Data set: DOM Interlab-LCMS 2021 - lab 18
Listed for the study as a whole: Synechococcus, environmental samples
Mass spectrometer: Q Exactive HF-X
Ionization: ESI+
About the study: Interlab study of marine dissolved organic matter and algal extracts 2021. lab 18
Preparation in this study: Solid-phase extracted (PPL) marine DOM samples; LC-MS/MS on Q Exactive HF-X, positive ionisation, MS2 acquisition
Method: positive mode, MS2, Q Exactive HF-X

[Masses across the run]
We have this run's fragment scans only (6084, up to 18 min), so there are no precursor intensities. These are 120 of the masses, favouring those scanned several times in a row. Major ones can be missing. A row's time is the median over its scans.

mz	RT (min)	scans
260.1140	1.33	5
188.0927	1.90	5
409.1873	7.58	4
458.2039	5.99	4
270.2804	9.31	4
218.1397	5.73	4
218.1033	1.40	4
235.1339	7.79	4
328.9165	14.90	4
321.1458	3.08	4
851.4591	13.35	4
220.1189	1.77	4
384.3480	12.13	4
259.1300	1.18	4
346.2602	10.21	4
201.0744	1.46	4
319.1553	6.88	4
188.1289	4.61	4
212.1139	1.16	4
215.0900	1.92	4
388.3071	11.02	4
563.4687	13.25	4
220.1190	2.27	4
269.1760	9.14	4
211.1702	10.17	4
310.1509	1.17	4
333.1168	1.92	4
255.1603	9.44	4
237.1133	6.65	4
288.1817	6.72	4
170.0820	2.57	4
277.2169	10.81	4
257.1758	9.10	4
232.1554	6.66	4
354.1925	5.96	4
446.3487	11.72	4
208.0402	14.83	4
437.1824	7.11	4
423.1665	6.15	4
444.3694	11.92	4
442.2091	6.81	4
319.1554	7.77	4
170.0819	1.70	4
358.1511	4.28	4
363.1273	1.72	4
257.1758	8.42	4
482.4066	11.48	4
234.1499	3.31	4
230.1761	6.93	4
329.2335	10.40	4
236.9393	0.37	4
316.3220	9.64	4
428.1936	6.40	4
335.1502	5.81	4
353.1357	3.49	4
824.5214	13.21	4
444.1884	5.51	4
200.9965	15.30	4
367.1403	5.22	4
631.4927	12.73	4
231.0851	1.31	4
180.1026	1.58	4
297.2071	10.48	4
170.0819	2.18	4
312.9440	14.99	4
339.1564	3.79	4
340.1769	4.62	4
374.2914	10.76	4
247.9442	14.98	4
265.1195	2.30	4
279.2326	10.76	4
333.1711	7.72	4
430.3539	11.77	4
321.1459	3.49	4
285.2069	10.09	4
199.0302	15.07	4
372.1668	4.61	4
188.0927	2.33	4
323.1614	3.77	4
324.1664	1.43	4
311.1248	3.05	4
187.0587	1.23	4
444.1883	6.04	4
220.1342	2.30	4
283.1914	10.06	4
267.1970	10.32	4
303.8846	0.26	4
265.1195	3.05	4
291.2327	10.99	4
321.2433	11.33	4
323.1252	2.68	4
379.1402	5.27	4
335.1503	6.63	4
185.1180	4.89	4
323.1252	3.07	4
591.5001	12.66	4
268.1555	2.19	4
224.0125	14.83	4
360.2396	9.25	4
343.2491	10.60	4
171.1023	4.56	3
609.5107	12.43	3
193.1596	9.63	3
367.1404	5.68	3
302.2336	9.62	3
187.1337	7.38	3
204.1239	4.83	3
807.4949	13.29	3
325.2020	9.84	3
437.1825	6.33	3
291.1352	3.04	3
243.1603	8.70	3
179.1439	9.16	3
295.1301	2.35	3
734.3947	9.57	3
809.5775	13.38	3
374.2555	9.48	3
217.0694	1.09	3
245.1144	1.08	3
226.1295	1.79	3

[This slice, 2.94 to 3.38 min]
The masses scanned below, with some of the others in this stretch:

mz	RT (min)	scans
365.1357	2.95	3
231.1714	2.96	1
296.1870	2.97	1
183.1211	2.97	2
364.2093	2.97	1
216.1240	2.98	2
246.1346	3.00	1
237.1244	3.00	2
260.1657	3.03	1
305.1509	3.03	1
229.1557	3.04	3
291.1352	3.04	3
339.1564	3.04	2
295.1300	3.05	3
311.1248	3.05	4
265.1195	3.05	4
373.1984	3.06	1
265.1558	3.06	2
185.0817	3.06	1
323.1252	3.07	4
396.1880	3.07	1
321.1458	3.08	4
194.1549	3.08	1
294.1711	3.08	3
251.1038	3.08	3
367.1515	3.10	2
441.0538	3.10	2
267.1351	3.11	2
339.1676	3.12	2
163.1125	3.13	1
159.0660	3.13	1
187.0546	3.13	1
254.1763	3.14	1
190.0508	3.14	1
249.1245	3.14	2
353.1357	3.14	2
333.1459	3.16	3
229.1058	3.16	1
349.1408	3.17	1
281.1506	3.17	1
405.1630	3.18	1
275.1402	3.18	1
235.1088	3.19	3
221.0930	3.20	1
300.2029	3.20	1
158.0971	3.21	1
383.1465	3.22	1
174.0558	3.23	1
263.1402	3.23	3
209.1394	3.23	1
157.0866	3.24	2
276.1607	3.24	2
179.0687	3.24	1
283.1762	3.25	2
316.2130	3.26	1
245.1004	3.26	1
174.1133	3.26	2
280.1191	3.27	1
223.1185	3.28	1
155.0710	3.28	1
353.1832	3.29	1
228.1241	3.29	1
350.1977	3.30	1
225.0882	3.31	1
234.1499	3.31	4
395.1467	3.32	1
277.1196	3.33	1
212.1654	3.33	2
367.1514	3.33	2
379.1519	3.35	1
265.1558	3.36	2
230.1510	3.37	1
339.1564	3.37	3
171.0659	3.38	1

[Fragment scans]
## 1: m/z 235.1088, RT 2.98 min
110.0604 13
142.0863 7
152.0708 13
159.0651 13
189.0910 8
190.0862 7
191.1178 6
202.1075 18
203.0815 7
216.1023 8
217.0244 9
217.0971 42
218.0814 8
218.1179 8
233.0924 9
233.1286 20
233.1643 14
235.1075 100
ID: The ion is C12H15N2O3+. (p = 0.97)

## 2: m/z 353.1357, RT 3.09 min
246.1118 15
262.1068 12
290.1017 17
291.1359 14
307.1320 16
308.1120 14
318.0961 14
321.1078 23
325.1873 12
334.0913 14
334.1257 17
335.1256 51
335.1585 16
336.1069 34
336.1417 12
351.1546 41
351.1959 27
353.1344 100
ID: The ion is C16H21N2O7+. A better scan would help confirm this. (p = 0.96)

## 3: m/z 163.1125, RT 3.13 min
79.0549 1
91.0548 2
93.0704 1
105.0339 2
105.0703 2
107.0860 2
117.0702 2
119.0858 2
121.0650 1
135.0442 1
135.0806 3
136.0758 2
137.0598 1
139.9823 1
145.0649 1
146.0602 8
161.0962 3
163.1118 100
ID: The ion is C11H15O+. (p = 0.97)

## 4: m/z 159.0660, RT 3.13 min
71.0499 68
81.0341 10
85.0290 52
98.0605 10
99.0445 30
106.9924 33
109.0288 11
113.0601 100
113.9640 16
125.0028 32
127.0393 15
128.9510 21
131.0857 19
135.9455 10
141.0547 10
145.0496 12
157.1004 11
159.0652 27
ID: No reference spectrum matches. No formula scored well. Neutral losses: H2O to 141.0547, CH4O to 127.0393, CH2O2 to 113.0601, C2H4O2 to 99.0445. Fragments with one fitting formula: 99.0445 C5H7O2+, 98.0605 C5H8NO+, 85.0290 C4H5O2+, 81.0341 C5H5O+, 71.0499 C4H7O+.

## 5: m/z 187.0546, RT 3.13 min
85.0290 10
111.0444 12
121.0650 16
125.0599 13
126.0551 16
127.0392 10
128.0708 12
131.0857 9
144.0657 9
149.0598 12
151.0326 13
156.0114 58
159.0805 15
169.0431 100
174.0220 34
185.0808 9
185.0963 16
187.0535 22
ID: C7H11N2O2S+; most likely C7H10N2O2S as [M+H]+. No structure assigned. (p = 0.87)

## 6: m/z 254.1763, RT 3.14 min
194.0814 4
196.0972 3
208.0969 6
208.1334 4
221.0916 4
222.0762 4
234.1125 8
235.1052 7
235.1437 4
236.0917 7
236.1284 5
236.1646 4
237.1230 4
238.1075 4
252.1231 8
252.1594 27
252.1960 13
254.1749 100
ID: C14H24NO3+; most likely C14H23NO3 as [M+H]+. No structure assigned.

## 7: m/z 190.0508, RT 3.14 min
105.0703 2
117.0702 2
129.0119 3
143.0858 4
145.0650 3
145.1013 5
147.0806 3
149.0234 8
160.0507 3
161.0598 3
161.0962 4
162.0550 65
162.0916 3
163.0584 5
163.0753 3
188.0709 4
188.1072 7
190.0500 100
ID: C10H8NO3+; most likely C10H7NO3 as [M+H]+. No structure assigned. (p = 0.89).
Structure candidates for C10H7NO3 [M+H]+, most likely first:
- Kynurenic acid, O=C(O)c1cc(=O)c2ccccc2[nH]1, p=9%
- 8-hydroxy-2-quinolinecarboxylic acid, O=C(O)c1ccc2cccc(O)c2n1, p=8%
- (8-hydroxyquinolin-2-yl) formate, O=COc1ccc2cccc(O)c2n1, p=7%
- not listed, p=76%

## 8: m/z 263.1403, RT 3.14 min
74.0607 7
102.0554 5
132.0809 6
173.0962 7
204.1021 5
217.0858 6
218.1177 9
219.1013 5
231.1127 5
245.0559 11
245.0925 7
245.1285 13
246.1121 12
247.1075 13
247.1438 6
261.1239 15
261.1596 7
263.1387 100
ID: Assigned product ions: 247.1075 C13H15N2O3+, 246.1121 C14H16NO3+, 245.1285 C14H17N2O2+. Ion formula probably C14H19N2O3+. (p = 0.80)

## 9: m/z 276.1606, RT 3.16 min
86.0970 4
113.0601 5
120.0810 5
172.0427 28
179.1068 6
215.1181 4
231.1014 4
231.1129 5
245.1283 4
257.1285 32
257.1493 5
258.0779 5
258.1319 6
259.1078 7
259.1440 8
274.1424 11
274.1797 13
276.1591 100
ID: Ion formula probably C16H22NO3+.

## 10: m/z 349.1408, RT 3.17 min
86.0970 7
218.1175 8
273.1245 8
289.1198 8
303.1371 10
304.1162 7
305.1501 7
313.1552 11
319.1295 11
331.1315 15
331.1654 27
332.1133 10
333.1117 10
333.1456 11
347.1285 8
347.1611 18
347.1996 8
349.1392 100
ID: C17H21N2O6+; most likely C17H20N2O6 as [M+H]+. No structure assigned. A better scan would help confirm this. (p = 0.78)

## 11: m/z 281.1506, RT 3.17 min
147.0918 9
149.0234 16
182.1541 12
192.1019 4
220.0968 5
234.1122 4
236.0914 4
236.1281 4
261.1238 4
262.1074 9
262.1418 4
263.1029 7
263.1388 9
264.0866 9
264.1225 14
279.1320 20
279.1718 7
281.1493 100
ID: The ion is C14H21N2O4+. (p = 0.98)

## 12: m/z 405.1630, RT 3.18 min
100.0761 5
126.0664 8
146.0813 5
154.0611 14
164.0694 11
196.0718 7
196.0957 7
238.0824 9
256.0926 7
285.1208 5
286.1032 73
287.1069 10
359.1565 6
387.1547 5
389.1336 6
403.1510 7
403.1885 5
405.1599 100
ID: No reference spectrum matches. Tentative formulas, best first: C15H25N4O9+, score 0.60. If right, neutral C15H24N4O9, [M+H]+. Under C15H25N4O9+: fragments: 286.1032 C11H16N3O6+, 238.0824 C10H12N3O4+, 154.0611 C6H8N3O2+.

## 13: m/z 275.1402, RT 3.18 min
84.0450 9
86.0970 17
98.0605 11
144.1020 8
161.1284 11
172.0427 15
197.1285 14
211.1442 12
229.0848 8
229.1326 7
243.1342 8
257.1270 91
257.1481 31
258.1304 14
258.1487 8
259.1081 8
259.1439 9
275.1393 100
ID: Ion formula probably C15H19N2O3+.

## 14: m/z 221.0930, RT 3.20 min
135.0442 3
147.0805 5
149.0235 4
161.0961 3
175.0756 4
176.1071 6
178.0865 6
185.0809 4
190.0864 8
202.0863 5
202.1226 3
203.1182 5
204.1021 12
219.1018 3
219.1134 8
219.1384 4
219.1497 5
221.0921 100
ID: Ion formula probably C11H13N2O3+.

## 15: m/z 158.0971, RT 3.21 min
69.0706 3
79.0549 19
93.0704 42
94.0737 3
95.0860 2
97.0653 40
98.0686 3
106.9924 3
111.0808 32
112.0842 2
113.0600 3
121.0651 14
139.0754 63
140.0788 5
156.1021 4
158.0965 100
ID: Ion formula probably C11H12N+.

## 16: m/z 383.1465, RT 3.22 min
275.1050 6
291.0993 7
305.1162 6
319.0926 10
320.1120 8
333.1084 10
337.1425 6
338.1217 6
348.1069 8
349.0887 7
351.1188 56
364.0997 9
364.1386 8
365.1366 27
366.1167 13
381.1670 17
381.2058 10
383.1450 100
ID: C17H23N2O8+; most likely C17H22N2O8 as [M+H]+. No structure assigned. A better scan would help confirm this. (p = 0.87)

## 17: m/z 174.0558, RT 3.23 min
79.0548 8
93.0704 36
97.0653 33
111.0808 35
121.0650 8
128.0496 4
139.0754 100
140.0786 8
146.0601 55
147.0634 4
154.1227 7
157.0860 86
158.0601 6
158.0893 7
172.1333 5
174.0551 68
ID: C10H8NO2+; most likely C10H7NO2 as [M+H]+. No structure assigned. Much of the strong signal is not assigned to this ion.

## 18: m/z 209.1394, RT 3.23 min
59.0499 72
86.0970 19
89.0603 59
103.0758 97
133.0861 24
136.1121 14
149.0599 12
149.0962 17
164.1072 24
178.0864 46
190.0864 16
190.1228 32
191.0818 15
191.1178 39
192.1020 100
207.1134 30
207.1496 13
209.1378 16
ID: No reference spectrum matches. No formula scored well. Fragments with one fitting formula: 136.1121 C9H14N+, 103.0758 C5H11O2+, 89.0603 C4H9O2+, 86.0970 C5H12N+, 59.0499 C3H7O+. Often a marker: 89.0603 (polyethylene glycol unit), 86.0970 (leucine or isoleucine immonium); isomers are possible.

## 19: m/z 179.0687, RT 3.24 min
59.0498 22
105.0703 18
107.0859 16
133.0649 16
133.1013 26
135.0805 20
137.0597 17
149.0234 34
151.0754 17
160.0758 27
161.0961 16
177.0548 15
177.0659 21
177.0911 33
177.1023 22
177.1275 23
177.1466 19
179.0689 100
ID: The ion is C8H12NaO3+. Another ion of the same compound would help confirm this.

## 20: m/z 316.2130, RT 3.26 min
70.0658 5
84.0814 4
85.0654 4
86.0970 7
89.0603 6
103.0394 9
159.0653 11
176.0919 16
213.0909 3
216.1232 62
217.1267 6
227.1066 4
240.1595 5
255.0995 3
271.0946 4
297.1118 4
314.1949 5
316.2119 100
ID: Fragment formulas: 216.1232 C10H18NO4+, 176.0919 C7H14NO4+, 159.0653 C7H11O4+. C16H30NO5+; most likely C16H29NO5 as [M+H]+. No structure assigned. (p = 0.90).
Structure candidates for C16H29NO5 [M+H]+, most likely first:
- COC(=O)CCC(=O)OCCN1C(C)(C)CC(O)CC1(C)C, p=38%
- C=C(CC(=O)OC)OOCCN1C(C)(C)CC(O)CC1(C)C, p=21%
- not listed, p=41%

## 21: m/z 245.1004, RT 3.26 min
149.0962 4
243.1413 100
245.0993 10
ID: The ion is C9H18NaO6+. Another ion of the same compound would help confirm this. Much of the strong signal is not assigned to this ion.

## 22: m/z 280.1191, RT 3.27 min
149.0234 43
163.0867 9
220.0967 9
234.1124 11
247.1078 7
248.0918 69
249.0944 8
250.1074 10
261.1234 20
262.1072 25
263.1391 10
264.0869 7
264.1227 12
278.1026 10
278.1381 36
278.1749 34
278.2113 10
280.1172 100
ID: C14H18NO5+; most likely C14H17NO5 as [M+H]+. No structure assigned. (p = 0.85)

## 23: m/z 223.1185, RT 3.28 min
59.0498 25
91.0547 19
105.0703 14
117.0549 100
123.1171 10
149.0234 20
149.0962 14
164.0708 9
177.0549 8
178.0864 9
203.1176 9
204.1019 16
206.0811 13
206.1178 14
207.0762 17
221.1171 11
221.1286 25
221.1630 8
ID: Peaks explained: 117.0549 C5H9O3+, 105.0703 C8H9+, 91.0547 C7H7+, 59.0498 C3H7O+. C9H19O6+; most likely C9H18O6 as [M+H]+. No structure assigned. (p = 0.72)

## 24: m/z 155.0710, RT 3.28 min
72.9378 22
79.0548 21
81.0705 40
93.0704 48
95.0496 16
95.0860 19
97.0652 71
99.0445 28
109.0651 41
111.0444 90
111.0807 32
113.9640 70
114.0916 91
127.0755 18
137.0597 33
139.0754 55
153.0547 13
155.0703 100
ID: Peaks explained: 111.0444 C6H7O2+, 97.0652 C6H9O+. C8H11O3+; most likely C8H10O3 as [M+H]+. No structure assigned. (p = 0.77)

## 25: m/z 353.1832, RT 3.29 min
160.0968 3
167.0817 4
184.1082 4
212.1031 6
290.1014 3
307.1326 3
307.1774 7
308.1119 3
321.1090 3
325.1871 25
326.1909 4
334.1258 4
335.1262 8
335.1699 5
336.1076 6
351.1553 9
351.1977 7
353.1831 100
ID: Ion formula probably C16H25N4O5+.

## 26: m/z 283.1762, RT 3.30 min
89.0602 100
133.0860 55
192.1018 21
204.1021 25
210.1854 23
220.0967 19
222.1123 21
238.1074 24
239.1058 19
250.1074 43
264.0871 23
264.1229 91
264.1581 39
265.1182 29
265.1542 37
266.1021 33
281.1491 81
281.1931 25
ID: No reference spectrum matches. No formula scored well. Fragments with one fitting formula: 89.0602 C4H9O2+. Often a marker: 89.0602 (polyethylene glycol unit); isomers are possible.

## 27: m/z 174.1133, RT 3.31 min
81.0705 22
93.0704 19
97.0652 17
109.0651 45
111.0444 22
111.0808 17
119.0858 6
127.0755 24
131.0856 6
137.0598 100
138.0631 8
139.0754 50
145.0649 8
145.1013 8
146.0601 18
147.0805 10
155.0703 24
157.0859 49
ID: Assigned ions: 157.0859 C8H13O3+, 139.0754 C8H11O2+, 109.0651 C7H9O+. C8H16NO3+; most likely C8H12O3 as [M+NH4]+. No structure assigned. (p = 0.98)

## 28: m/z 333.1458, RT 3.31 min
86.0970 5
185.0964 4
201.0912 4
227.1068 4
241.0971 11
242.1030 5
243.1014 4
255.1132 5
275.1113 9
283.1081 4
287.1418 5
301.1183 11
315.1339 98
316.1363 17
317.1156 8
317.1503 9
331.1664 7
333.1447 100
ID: C17H21N2O5+; most likely C17H20N2O5 as [M+H]+. No structure assigned. (p = 0.77)

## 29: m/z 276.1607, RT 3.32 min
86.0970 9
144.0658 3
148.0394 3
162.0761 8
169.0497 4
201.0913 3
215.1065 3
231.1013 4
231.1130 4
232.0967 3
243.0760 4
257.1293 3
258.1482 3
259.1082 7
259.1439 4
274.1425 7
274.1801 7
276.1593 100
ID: Fragments: 231.1013 C14H15O3+, 86.0970 C5H12N+. Ion formula probably C16H22NO3+.

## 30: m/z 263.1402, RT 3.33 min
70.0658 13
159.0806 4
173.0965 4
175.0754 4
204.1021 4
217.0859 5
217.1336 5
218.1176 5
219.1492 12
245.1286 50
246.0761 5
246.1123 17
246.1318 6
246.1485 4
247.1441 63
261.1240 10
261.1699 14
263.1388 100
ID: Peaks explained: 246.1123 C14H16NO3+, 245.1286 C14H17N2O2+. The ion is C14H19N2O3+. (p = 0.98)

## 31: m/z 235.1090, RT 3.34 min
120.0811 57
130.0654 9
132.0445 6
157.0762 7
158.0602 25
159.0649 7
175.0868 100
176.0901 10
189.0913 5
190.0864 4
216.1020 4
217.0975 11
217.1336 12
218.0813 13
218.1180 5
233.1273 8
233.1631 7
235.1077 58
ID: Peaks explained: 175.0868 C10H11N2O+, 120.0811 C8H10N+. C12H15N2O3+; most likely C12H14N2O3 as [M+H]+. No structure assigned. (p = 0.94)

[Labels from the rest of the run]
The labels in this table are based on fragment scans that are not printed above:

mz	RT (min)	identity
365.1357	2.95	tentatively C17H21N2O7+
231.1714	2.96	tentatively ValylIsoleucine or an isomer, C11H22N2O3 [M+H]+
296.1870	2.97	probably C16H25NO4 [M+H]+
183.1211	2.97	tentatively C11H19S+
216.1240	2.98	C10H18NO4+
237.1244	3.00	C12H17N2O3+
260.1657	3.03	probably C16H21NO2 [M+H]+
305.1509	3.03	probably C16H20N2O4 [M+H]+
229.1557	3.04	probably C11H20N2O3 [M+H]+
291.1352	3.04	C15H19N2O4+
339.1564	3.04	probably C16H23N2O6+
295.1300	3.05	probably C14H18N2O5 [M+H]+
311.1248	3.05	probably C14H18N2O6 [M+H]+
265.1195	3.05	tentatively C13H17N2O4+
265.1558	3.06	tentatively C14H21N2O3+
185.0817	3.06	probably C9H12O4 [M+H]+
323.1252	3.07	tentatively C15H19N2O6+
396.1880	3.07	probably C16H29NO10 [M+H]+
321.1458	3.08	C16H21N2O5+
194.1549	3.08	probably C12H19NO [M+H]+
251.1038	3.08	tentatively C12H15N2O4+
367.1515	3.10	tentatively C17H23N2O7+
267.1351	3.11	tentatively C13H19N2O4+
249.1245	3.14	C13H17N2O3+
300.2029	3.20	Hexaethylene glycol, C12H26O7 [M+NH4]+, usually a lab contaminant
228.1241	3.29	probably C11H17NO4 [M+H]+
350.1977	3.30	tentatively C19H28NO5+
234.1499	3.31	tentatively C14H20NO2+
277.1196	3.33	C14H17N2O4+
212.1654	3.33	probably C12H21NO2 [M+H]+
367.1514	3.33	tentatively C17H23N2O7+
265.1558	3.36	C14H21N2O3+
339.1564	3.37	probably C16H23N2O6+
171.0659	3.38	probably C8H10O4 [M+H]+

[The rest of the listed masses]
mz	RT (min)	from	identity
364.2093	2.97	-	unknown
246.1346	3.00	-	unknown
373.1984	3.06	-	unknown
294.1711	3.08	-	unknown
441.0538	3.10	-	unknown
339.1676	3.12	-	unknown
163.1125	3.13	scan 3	C11H15O+
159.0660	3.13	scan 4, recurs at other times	unknown (perhaps background, or a peak's tail)
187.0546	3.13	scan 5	probably C7H10N2O2S [M+H]+
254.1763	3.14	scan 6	probably C14H23NO3 [M+H]+
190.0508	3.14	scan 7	probably C10H7NO3 [M+H]+
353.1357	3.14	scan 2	probably C16H21N2O7+
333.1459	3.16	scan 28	probably C17H20N2O5 [M+H]+
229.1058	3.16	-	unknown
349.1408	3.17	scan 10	probably C17H20N2O6 [M+H]+
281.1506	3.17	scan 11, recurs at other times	C14H21N2O4+ (perhaps background, or a peak's tail)
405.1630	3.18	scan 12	unknown
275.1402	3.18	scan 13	tentatively C15H19N2O3+
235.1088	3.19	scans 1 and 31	probably C12H14N2O3 [M+H]+
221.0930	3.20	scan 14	tentatively C11H13N2O3+
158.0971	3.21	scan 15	tentatively C11H12N+
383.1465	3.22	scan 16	probably C17H22N2O8 [M+H]+
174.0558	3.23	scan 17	probably C10H7NO2 [M+H]+ (the spectrum may be mixed)
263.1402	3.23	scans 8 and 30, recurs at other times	tentatively C14H19N2O3+ (perhaps background, or a peak's tail)
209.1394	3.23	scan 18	unknown
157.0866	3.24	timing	probably [M+H]+ of the molecule that gives 174.1133 (C8H12O3)
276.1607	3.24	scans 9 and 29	tentatively C16H22NO3+
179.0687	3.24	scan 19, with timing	probably [M+Na]+ of the molecule that gives 174.1133 (C8H12O3)
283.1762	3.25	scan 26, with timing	probably [M+H]+ of the molecule that gives 300.2029 (Hexaethylene glycol), usually a lab contaminant
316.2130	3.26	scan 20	probably C16H29NO5 [M+H]+
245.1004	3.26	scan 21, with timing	probably [M+Na]+ of the molecule that gives 223.1185 (C9H18O6)
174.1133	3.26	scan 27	probably C8H12O3 [M+NH4]+
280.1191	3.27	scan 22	probably C14H17NO5 [M+H]+
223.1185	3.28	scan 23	probably C9H18O6 [M+H]+
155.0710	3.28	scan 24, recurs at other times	probably C8H10O3 [M+H]+ (perhaps background, or a peak's tail)
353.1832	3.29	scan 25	tentatively C16H25N4O5+
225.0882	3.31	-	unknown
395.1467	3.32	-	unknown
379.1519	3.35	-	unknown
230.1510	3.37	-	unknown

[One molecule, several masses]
- At 3.20 min, 2 masses probably come from one molecule, Hexaethylene glycol (C12H26O7), usually a lab contaminant: 300.2029 [M+NH4]+ and 283.1762 [M+H]+.
- At 3.26 min, 3 masses probably come from one molecule, C8H12O3: 174.1133 [M+NH4]+, 157.0866 [M+H]+ and 179.0687 [M+Na]+.
- At 3.28 min, 2 masses probably come from one molecule, C9H18O6: 223.1185 [M+H]+ and 245.1004 [M+Na]+.